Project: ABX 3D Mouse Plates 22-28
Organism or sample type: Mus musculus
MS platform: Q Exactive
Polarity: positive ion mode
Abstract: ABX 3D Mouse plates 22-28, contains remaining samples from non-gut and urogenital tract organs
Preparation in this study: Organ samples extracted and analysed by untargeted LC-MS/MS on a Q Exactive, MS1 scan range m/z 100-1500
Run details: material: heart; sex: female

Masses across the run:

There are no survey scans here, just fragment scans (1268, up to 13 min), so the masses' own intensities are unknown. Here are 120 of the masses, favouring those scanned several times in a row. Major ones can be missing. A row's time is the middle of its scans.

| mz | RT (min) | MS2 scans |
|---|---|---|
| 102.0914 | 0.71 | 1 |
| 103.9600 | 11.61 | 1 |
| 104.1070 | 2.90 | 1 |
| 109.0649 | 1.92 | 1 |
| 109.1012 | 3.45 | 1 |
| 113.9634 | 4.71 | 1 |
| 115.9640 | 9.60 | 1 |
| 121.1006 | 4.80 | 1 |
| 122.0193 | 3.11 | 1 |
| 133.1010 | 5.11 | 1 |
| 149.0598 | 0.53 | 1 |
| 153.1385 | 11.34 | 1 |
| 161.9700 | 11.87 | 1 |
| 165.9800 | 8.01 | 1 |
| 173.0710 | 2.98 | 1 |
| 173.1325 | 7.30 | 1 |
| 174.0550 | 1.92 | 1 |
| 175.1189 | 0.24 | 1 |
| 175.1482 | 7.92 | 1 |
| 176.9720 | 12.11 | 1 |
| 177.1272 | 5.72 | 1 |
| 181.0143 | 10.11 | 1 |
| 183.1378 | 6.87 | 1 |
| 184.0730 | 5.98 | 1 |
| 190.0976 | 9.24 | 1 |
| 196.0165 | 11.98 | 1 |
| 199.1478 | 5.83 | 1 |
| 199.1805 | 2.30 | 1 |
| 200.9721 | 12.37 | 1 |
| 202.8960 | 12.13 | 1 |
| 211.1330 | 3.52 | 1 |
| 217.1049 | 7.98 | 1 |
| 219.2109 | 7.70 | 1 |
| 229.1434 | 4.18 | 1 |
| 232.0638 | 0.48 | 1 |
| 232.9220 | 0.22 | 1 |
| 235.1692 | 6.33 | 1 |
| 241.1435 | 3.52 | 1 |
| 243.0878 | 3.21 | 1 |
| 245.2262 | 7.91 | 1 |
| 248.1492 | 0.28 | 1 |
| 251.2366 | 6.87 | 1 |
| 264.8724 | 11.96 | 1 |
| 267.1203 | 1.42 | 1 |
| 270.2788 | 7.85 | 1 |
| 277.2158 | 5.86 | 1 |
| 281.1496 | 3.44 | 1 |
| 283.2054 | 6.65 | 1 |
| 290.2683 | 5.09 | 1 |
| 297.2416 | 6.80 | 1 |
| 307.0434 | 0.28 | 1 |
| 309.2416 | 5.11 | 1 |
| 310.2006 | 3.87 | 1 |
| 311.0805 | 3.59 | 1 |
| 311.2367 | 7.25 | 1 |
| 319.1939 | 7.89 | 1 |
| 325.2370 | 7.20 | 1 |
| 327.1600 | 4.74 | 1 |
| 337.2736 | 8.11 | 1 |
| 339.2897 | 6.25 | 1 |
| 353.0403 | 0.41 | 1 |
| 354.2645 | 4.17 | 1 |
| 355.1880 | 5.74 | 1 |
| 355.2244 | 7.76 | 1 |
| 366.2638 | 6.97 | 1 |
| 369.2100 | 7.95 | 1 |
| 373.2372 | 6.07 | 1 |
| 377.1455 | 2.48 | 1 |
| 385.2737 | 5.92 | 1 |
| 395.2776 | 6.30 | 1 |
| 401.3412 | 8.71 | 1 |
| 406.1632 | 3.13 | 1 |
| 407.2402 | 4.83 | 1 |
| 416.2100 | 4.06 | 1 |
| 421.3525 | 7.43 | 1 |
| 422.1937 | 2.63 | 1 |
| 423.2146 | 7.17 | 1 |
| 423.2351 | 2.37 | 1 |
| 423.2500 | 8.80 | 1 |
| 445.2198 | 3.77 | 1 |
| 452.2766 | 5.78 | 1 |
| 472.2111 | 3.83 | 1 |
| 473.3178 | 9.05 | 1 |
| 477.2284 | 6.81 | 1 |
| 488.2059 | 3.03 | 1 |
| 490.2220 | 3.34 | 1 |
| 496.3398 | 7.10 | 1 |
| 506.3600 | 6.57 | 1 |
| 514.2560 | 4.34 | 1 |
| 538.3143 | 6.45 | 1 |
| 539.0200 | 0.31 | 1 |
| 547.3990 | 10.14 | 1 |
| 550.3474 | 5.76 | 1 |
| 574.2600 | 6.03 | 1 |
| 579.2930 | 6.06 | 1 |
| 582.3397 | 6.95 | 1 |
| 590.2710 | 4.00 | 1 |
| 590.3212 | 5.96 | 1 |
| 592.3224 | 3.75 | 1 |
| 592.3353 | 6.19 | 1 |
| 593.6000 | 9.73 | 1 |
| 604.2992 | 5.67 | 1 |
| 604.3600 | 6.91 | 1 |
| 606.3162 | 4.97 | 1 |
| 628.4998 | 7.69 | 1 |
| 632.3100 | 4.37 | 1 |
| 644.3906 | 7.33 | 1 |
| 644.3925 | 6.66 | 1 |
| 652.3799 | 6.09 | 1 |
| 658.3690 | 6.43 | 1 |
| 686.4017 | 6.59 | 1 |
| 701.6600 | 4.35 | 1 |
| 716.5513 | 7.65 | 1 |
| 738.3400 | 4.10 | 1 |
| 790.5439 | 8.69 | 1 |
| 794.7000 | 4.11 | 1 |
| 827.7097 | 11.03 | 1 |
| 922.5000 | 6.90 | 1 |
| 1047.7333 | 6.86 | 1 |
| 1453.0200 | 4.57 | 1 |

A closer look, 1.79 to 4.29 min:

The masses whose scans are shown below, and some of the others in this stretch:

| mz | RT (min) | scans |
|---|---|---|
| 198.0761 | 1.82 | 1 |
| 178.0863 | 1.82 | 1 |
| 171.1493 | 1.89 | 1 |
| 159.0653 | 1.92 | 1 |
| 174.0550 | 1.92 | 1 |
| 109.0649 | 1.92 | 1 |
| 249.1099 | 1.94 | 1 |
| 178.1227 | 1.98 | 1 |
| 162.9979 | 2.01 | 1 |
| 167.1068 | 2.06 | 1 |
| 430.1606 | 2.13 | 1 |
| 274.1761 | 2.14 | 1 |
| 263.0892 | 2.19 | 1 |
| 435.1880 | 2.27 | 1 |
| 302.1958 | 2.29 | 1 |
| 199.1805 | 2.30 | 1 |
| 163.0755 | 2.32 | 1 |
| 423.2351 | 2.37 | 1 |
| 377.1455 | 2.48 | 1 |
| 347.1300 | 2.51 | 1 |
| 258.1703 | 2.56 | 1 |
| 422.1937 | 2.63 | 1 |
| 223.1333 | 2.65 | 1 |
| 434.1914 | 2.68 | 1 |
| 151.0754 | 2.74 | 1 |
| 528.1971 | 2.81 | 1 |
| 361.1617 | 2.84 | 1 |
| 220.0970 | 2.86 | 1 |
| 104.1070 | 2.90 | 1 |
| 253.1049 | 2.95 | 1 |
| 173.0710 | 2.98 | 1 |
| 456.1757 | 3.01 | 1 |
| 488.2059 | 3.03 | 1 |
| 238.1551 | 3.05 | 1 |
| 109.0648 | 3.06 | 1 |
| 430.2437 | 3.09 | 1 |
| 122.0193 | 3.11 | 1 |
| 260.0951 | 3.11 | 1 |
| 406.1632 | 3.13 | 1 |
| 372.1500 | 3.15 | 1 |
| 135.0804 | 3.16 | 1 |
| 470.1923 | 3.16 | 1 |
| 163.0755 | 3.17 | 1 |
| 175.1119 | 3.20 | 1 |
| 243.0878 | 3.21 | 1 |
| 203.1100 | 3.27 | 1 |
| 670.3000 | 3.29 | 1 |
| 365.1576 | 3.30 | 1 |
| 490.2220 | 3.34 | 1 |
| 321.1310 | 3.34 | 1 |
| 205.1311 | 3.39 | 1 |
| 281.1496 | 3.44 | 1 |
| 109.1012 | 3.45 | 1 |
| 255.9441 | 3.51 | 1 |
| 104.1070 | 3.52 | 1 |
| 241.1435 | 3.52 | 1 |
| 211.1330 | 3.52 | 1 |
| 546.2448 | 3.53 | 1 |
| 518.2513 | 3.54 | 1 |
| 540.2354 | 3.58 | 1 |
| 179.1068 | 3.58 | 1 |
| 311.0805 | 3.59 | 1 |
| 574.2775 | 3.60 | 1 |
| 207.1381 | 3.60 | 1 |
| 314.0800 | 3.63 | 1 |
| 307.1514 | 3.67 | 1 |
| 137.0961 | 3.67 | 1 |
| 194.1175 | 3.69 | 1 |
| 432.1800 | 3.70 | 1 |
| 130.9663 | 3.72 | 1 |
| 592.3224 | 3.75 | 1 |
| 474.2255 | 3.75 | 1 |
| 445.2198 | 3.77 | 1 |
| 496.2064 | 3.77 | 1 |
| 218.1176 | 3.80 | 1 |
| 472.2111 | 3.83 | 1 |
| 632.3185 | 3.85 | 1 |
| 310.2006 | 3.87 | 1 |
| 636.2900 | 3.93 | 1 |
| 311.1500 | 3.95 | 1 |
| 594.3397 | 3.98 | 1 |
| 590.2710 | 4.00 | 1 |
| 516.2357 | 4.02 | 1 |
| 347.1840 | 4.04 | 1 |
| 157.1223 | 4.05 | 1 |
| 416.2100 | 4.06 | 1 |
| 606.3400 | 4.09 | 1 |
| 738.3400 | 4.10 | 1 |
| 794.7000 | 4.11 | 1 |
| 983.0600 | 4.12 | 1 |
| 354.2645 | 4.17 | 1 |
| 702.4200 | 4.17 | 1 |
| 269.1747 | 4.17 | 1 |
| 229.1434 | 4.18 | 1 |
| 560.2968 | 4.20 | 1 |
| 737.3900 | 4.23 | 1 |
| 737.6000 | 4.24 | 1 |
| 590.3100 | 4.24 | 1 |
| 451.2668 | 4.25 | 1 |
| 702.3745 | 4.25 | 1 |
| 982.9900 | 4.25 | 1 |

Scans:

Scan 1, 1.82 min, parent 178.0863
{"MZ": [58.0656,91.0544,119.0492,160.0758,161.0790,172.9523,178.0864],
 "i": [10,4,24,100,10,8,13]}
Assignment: [M+H]+ of C10H11NO2, probably 5-Hydroxytryptophol, OCCc1c[nH]c2ccc(O)cc12. Estimated probability 0.74.
Structure candidates for C10H11NO2 [M+H]+, most likely first:
- 5-Hydroxytryptophol, OCCc1c[nH]c2ccc(O)cc12: 74%
- not listed: 26%
Assigned peaks:
- 58.0656: C3H8N+
- 91.0544: C7H7+ (loss of C3H5NO2)
- 119.0492: C8H7O+ (loss of C2H5NO)
- 160.0758: C10H10NO+ (loss of H2O)
- 178.0864: C10H12NO2+ (precursor)

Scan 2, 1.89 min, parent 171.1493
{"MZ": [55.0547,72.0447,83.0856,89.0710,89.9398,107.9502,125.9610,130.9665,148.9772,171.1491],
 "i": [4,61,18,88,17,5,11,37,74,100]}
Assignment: Tentatively 3-Cyclohexyl-1,1-dimethylurea, CN(C)C(=O)NC1CCCCC1 (C9H18N2O, [M+H]+). Estimated probability 0.60.
Structure candidates for C9H18N2O [M+H]+, most likely first:
- 3-Cyclohexyl-1,1-dimethylurea, CN(C)C(=O)NC1CCCCC1: 60%
- not listed: 40%
Assigned peaks:
- 55.0547: C4H7+
- 72.0447: C3H6NO+ (loss of C6H13N)
- 83.0856: C6H11+ (loss of C3H8N2O)
- 89.0710: C3H9N2O+ (loss of C6H10)
- 171.1491: C9H19N2O+ (precursor)

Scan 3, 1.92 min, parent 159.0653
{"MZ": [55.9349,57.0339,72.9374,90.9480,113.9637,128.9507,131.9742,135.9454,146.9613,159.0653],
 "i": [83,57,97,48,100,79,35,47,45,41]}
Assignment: Best ion formula, uncertain: C7H11O4+. A better scan would help confirm this. Much of the strong signal is not assigned to this ion.

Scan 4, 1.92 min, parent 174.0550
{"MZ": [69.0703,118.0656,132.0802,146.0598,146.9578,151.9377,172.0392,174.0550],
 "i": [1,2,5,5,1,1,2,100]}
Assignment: Composition C10H8NO2+; not identified further.

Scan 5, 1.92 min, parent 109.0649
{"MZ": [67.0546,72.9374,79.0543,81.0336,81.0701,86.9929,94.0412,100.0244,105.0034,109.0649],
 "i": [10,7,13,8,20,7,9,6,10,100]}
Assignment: Ion C7H9O+, likely [M+H]+ of C7H8O; structure open. Estimated probability 0.82.
Assigned peaks:
- 67.0546: C5H7+ (loss of C2H2O)
- 79.0543: C6H7+ (loss of CH2O)
- 81.0336: C5H5O+ (loss of C2H4)
- 81.0701: C6H9+ (loss of CO)
- 94.0412: C6H6O+•
- 109.0649: C7H9O+ (precursor)

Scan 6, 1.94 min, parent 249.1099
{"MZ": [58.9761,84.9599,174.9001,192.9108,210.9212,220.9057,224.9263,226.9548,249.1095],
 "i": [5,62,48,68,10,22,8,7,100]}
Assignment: Likely inorganic or metal-containing ion. Estimated probability 0.80.

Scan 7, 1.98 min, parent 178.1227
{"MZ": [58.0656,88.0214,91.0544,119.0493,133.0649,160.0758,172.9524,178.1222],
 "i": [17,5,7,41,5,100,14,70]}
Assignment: Composition C11H16NO+; not identified further. A better scan would help confirm this.

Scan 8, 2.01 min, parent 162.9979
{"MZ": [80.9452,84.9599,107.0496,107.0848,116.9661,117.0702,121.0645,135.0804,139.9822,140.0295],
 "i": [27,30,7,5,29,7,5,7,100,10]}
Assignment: Likely inorganic or metal-containing ion. Estimated probability 0.80.

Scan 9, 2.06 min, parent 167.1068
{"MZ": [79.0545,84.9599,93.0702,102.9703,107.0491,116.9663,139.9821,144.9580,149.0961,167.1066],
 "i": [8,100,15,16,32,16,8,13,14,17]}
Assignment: Composition C10H15O2+; not identified further. Much of the strong signal is not assigned to this ion.

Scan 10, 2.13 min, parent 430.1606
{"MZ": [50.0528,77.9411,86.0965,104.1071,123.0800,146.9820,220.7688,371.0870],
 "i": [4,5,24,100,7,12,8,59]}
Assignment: Neutral losses: C3H9N to 371.0870. Formula candidates: C21H24N3O7+ 0.57. The first would be C21H23N3O7 as [M+H]+. Assuming C21H24N3O7+: peaks explained: 371.0870 C18H15N2O7+, 123.0800 C8H11O+, 104.1071 C5H14NO+, 86.0965 C5H12N+. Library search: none.

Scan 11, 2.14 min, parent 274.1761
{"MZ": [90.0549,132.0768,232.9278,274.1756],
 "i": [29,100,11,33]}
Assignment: Low-mass fragments fit 90.0549 C3H8NO2+. Formula candidates: C12H24N3O4+ 0.47. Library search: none.

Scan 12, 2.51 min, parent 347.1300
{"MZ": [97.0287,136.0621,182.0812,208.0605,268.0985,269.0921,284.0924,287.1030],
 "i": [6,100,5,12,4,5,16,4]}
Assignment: Low-mass fragments fit 136.0621 C5H6N5+, 97.0287 C5H5O2+. No confident formula. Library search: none.

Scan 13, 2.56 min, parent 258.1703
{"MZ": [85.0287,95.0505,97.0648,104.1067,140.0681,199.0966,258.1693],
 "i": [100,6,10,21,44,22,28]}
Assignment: Tentatively the lipid CAR 6:1 (C13H23NO4, [M+H]+). Estimated probability 0.61.
Assigned peaks:
- 85.0287: C4H5O2+
- 97.0648: C6H9O+
- 104.1067: C5H14NO+
- 199.0966: C10H15O4+ (loss of C3H9N)
- 258.1693: C13H24NO4+ (precursor)

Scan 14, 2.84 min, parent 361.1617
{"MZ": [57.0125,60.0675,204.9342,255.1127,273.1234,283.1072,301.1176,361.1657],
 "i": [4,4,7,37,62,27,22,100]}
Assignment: No confident formula. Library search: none.

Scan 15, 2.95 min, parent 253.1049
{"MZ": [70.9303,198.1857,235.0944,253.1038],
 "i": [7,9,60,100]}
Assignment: Best ion formula, uncertain: C11H18NaO5+. Estimated probability 0.84.
Assigned peaks:
- 235.0944: C11H16NaO4+ (loss of H2O)
- 253.1038: C11H18NaO5+ (precursor)

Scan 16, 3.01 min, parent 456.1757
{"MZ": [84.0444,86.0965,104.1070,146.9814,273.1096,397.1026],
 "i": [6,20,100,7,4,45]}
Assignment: Neutral losses: C3H9N to 397.1026. Low-mass fragments fit 104.1070 C5H14NO+, 86.0965 C5H12N+, 84.0444 C4H6NO+. No confident formula. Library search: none.

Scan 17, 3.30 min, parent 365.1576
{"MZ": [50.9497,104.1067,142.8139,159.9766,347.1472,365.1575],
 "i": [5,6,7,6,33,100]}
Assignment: Best ion formula, uncertain: C17H26NaO7+. A better scan would help confirm this. Estimated probability 0.79.
Assigned peaks:
- 347.1472: C17H24NaO6+ (loss of H2O)
- 365.1575: C17H26NaO7+ (precursor)

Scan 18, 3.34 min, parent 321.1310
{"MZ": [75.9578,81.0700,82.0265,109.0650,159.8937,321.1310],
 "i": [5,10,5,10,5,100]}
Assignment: Best ion formula, uncertain: C15H22NaO6+. Estimated probability 0.84.
Structure candidates for C15H22O6 [M+Na]+, most likely first:
- Phomopsolidone B, CC=C(C)C(=O)OC(C=CC(O)C(C)O)C1CCC(=O)O1: 33%
- not listed: 67%
Assigned peaks:
- 81.0700: C6H9+
- 109.0650: C7H9O+
- 321.1310: C15H22NaO6+ (precursor)

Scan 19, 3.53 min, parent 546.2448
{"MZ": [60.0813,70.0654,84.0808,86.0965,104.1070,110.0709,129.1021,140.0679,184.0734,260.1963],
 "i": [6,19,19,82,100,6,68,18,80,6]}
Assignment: Low-mass fragments fit 129.1021 C6H13N2O+, 110.0709 C5H8N3+, 104.1070 C5H14NO+, 86.0965 C5H12N+, 84.0808 C5H10N+, 70.0654 C4H8N+, 60.0813 C3H10N+. No confident formula. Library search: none.

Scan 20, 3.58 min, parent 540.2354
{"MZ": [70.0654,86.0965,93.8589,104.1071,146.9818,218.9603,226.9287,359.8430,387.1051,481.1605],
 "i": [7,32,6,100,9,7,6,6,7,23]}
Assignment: Low-mass fragments fit 104.1071 C5H14NO+, 86.0965 C5H12N+, 70.0654 C4H8N+. No confident formula. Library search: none.

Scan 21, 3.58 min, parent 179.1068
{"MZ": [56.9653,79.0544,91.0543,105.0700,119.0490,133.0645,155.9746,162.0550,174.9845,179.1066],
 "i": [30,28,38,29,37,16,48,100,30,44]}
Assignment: Composition C11H15O2+; not identified further.

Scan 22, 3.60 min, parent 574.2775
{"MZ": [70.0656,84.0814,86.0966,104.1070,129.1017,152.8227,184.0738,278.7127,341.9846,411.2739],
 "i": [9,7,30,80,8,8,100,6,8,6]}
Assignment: Low-mass fragments fit 104.1070 C5H14NO+, 86.0966 C5H12N+, 84.0814 C5H10N+, 70.0656 C4H8N+. Formula candidates: C27H45NO10P+ 0.44. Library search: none.

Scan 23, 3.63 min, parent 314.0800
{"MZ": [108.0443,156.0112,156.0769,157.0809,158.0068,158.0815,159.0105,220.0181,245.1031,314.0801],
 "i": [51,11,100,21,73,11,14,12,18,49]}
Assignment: Low-mass fragments fit 158.0815 C7H12NO3+, 156.0769 C6H10N3O2+, 108.0443 C6H6NO+. No confident formula. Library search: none.

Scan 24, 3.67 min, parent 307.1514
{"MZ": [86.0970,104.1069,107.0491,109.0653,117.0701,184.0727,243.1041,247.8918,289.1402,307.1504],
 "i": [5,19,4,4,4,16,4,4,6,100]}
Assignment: Neutral losses: H2O to 289.1402. Low-mass fragments fit 117.0701 C9H9+, 109.0653 C7H9O+, 107.0491 C7H7O+, 104.1069 C5H14NO+, 86.0970 C5H12N+. No confident formula. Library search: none.

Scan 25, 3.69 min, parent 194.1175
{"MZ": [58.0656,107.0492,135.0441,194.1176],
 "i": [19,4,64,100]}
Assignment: Tentatively (4-carboxyphenyl)methyl-trimethylazanium, C[N+](C)(C)Cc1ccc(C(=O)O)cc1 (C11H16NO2, [M]+). Estimated probability 0.57.
Structure candidates for C11H16NO2 [M]+, most likely first:
- (4-carboxyphenyl)methyl-trimethylazanium, C[N+](C)(C)Cc1ccc(C(=O)O)cc1: 57%
- (3-carboxyphenyl)methyl-trimethylazanium, C[N+](C)(C)Cc1cccc(C(=O)O)c1: 6%
- not listed: 37%
Assigned peaks:
- 58.0656: C3H8N+
- 107.0492: C7H7O+ (loss of C4H9NO)
- 135.0441: C8H7O2+ (loss of C3H9N)
- 194.1176: C11H16NO2+ (precursor)

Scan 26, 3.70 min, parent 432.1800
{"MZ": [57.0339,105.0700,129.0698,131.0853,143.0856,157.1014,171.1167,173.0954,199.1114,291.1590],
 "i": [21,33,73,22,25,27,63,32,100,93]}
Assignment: Low-mass fragments fit 171.1167 C13H15+, 157.1014 C12H13+, 143.0856 C11H11+, 131.0853 C10H11+, 129.0698 C10H9+, 105.0700 C8H9+, 57.0339 C3H5O+. No confident formula. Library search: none.

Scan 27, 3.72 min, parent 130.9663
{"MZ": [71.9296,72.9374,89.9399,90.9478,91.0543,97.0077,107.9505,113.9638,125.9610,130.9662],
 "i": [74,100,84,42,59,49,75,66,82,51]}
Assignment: Likely iron adduct ion: FeC2H5NO2+. Estimated probability 0.97.

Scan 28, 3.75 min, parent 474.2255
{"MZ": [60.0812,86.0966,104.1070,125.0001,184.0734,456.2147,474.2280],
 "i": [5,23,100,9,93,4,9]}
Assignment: Best ion formula, uncertain: C22H37NO8P+. Estimated probability 0.73.
Structure candidates for C22H37NO8P [M+H]+, most likely first:
- CCC=CC=CC(=O)OCC(COP(=O)(O)OCC[N+](C)(C)C)OC(=O)C=CC=CCC: 36%
- not listed: 64%
Assigned peaks:
- 60.0812: C3H10N+
- 86.0966: C5H12N+
- 104.1070: C5H14NO+
- 125.0001: C2H6O4P+
- 184.0734: C5H15NO4P+
- 456.2147: C22H35NO7P+ (loss of H2O)
- 474.2280: C22H37NO8P+ (precursor)

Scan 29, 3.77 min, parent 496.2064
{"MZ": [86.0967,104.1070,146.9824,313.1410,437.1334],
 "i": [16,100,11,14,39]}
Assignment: Best ion formula, uncertain: C22H36NNaO8P+. Estimated probability 0.56. Likely class: Glycerophospholipids.
Structure candidates, most likely first:
- CCC=CC=CC(=O)OCC(COP(=O)(O)OCC[N+](C)(C)C)OC(=O)C=CC=CCC as [M+Na]+: 9%
- CC(C)=CCc1cc(CCC(=O)OCC(O)COP(=O)([O-])OCC[N+](C)(C)C)ccc1O as [M+Na]+ (in silico): 3%
- not listed: 88%
Assigned peaks:
- 86.0967: C5H12N+
- 104.1070: C5H14NO+
- 146.9824: C2H5NaO4P+
- 437.1334: C19H27NaO8P+ (loss of C3H9N)

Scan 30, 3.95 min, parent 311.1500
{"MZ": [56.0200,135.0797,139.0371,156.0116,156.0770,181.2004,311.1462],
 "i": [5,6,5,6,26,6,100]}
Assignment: The ion at 156.0770 would be the monomer if this is a proton-bound dimer. Low-mass fragments fit 156.0770 C6H10N3O2+. Formula candidates: C17H19N4O2+ 0.19. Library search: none.

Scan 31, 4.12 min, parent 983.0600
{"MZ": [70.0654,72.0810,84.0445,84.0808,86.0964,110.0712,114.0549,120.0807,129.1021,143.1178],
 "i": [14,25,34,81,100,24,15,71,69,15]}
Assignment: Low-mass fragments fit 143.1178 C7H15N2O+, 129.1021 C6H13N2O+, 120.0807 C8H10N+, 114.0549 C5H8NO2+, 110.0712 C5H8N3+, 86.0964 C5H12N+, 84.0808 C5H10N+, 84.0445 C4H6NO+, 72.0810 C4H10N+, 70.0654 C4H8N+. No confident formula. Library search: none.

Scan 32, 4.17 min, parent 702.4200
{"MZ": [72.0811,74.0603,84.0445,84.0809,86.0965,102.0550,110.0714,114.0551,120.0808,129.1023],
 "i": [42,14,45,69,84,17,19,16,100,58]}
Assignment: Low-mass fragments fit 129.1023 C6H13N2O+, 120.0808 C8H10N+, 114.0551 C5H8NO2+, 110.0714 C5H8N3+, 102.0550 C4H8NO2+, 86.0965 C5H12N+, 84.0809 C5H10N+, 84.0445 C4H6NO+, 74.0603 C3H8NO+, 72.0811 C4H10N+. No confident formula. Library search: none.

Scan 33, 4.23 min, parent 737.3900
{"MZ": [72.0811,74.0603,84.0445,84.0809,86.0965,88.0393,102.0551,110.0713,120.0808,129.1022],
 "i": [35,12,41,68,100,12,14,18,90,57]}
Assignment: Low-mass fragments fit 129.1022 C6H13N2O+, 120.0808 C8H10N+, 110.0713 C5H8N3+, 102.0551 C4H8NO2+, 88.0393 C3H6NO2+, 86.0965 C5H12N+, 84.0809 C5H10N+, 84.0445 C4H6NO+, 74.0603 C3H8NO+, 72.0811 C4H10N+. No confident formula. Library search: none.

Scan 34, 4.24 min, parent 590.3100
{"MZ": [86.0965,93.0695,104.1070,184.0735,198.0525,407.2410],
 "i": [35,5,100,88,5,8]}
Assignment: Best ion formula, uncertain: C28H49NO10P+. Estimated probability 0.75.
Assigned peaks:
- 86.0965: C5H12N+
- 93.0695: C7H9+
- 104.1070: C5H14NO+
- 184.0735: C5H15NO4P+
- 198.0525: C5H13NO5P+

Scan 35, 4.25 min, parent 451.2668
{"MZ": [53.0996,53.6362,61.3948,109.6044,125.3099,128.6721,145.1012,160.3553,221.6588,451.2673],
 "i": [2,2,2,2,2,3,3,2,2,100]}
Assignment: Best ion formula, uncertain: C25H39O7+. This ion alone may not settle the call.

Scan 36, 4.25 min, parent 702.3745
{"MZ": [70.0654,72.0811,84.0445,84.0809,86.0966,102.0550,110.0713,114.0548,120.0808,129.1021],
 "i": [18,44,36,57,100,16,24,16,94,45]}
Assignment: Low-mass fragments fit 129.1021 C6H13N2O+, 120.0808 C8H10N+, 114.0548 C5H8NO2+, 110.0713 C5H8N3+, 102.0550 C4H8NO2+, 86.0966 C5H12N+, 84.0809 C5H10N+, 84.0445 C4H6NO+, 72.0811 C4H10N+, 70.0654 C4H8N+. Formula candidates: C40H52N3O8+ 0.08. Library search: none.

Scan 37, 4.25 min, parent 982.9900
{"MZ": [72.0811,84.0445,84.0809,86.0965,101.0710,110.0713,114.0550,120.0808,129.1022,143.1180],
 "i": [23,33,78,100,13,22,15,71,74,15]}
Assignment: Low-mass fragments fit 143.1180 C7H15N2O+, 129.1022 C6H13N2O+, 120.0808 C8H10N+, 114.0550 C5H8NO2+, 110.0713 C5H8N3+, 101.0710 C4H9N2O+, 86.0965 C5H12N+, 84.0809 C5H10N+, 84.0445 C4H6NO+, 72.0811 C4H10N+. No confident formula. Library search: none.

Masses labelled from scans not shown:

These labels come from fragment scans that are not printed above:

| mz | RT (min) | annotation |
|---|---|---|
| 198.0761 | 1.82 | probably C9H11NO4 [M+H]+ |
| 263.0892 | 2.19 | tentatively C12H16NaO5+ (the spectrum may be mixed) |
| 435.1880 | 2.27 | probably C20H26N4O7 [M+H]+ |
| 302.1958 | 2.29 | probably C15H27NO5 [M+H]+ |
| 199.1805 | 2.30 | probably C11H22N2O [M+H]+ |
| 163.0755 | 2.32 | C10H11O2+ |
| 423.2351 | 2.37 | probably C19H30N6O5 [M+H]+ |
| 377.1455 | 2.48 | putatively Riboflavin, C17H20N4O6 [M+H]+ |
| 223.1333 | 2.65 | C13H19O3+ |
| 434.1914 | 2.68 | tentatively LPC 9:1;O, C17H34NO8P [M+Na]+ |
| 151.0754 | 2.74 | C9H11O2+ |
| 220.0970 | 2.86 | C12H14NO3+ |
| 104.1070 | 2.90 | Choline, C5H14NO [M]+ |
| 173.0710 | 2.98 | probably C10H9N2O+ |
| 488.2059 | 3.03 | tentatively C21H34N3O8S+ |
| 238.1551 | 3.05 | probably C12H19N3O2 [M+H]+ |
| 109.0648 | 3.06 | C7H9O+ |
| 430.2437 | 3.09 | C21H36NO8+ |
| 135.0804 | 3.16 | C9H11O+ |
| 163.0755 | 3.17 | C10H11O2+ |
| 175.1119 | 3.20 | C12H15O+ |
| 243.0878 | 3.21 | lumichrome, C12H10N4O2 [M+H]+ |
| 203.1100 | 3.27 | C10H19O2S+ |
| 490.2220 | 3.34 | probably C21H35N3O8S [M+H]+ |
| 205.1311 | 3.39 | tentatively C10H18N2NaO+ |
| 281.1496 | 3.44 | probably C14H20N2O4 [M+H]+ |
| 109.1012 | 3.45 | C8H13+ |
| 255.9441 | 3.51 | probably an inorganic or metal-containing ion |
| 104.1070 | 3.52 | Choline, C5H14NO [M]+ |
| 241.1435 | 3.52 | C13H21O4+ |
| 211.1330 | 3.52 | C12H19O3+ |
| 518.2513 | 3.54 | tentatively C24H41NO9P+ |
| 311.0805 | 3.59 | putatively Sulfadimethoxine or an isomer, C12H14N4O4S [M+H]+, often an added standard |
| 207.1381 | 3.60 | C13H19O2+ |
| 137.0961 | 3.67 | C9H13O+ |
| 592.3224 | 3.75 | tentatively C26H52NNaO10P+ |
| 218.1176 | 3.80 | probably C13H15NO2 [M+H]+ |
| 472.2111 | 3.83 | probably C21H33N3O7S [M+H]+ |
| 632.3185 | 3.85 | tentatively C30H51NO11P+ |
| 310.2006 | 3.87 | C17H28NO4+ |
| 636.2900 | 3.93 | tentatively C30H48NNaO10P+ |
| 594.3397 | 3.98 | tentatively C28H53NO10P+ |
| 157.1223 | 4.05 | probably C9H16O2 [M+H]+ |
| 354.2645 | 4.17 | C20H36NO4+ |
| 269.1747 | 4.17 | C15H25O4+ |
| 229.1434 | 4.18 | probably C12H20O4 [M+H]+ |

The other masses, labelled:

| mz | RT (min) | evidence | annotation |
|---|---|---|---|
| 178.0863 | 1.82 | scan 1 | likely 5-Hydroxytryptophol, C10H11NO2 [M+H]+ |
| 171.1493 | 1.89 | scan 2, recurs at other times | tentatively 3-Cyclohexyl-1,1-dimethylurea, C9H18N2O [M+H]+ (perhaps background, or a peak's tail) |
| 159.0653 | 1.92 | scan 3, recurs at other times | tentatively C7H11O4+ (the spectrum may be mixed) (perhaps background, or a peak's tail) |
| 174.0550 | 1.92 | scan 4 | probably C10H8NO2+ |
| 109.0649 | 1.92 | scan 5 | probably C7H8O [M+H]+ |
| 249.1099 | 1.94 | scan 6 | probably an inorganic or metal-containing ion |
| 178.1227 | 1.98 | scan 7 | probably C11H16NO+ |
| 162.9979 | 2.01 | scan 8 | probably an inorganic or metal-containing ion |
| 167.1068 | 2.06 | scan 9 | probably C10H15O2+ (the spectrum may be mixed) |
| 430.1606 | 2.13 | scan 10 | unknown |
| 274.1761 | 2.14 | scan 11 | unknown |
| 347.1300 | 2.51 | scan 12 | unknown |
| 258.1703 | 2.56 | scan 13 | tentatively CAR 6:1, C13H23NO4 [M+H]+ |
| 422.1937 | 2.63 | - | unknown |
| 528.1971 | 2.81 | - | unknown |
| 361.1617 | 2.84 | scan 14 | unknown |
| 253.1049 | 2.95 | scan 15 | tentatively C11H18NaO5+ |
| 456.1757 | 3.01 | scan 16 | unknown |
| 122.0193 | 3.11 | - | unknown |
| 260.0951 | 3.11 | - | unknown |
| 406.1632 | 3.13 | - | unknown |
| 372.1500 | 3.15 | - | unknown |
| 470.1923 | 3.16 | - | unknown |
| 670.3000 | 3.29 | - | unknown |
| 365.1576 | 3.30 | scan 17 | tentatively C17H26NaO7+ |
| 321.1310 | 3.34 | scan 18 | tentatively C15H22NaO6+ |
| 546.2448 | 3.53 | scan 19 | unknown |
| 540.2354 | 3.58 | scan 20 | unknown |
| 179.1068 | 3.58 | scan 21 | probably C11H15O2+ |
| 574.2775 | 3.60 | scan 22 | unknown |
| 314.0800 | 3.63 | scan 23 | unknown |
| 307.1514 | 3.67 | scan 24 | unknown |
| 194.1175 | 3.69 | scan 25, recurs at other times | tentatively (4-carboxyphenyl)methyl-trimethylazanium, C11H16NO2 [M]+, usually a lab contaminant (perhaps background, or a peak's tail) |
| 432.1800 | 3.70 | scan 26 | unknown |
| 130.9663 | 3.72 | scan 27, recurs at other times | probably an iron adduct ion (perhaps background, or a peak's tail) |
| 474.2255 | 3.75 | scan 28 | tentatively C22H37NO8P+ |
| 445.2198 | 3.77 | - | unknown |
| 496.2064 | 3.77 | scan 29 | tentatively C22H36NNaO8P+ |
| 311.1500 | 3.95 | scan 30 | unknown |
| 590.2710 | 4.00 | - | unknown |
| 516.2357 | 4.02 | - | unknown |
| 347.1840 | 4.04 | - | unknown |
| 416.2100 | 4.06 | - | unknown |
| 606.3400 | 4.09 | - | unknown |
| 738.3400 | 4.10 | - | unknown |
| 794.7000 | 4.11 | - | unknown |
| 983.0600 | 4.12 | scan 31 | unknown |
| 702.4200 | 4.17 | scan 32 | unknown |
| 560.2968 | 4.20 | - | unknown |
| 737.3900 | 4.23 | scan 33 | unknown |
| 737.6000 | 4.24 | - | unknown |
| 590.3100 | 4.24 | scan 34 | tentatively C28H49NO10P+ |
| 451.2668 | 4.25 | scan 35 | tentatively C25H39O7+ |
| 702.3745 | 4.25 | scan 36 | unknown |
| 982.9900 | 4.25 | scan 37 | unknown |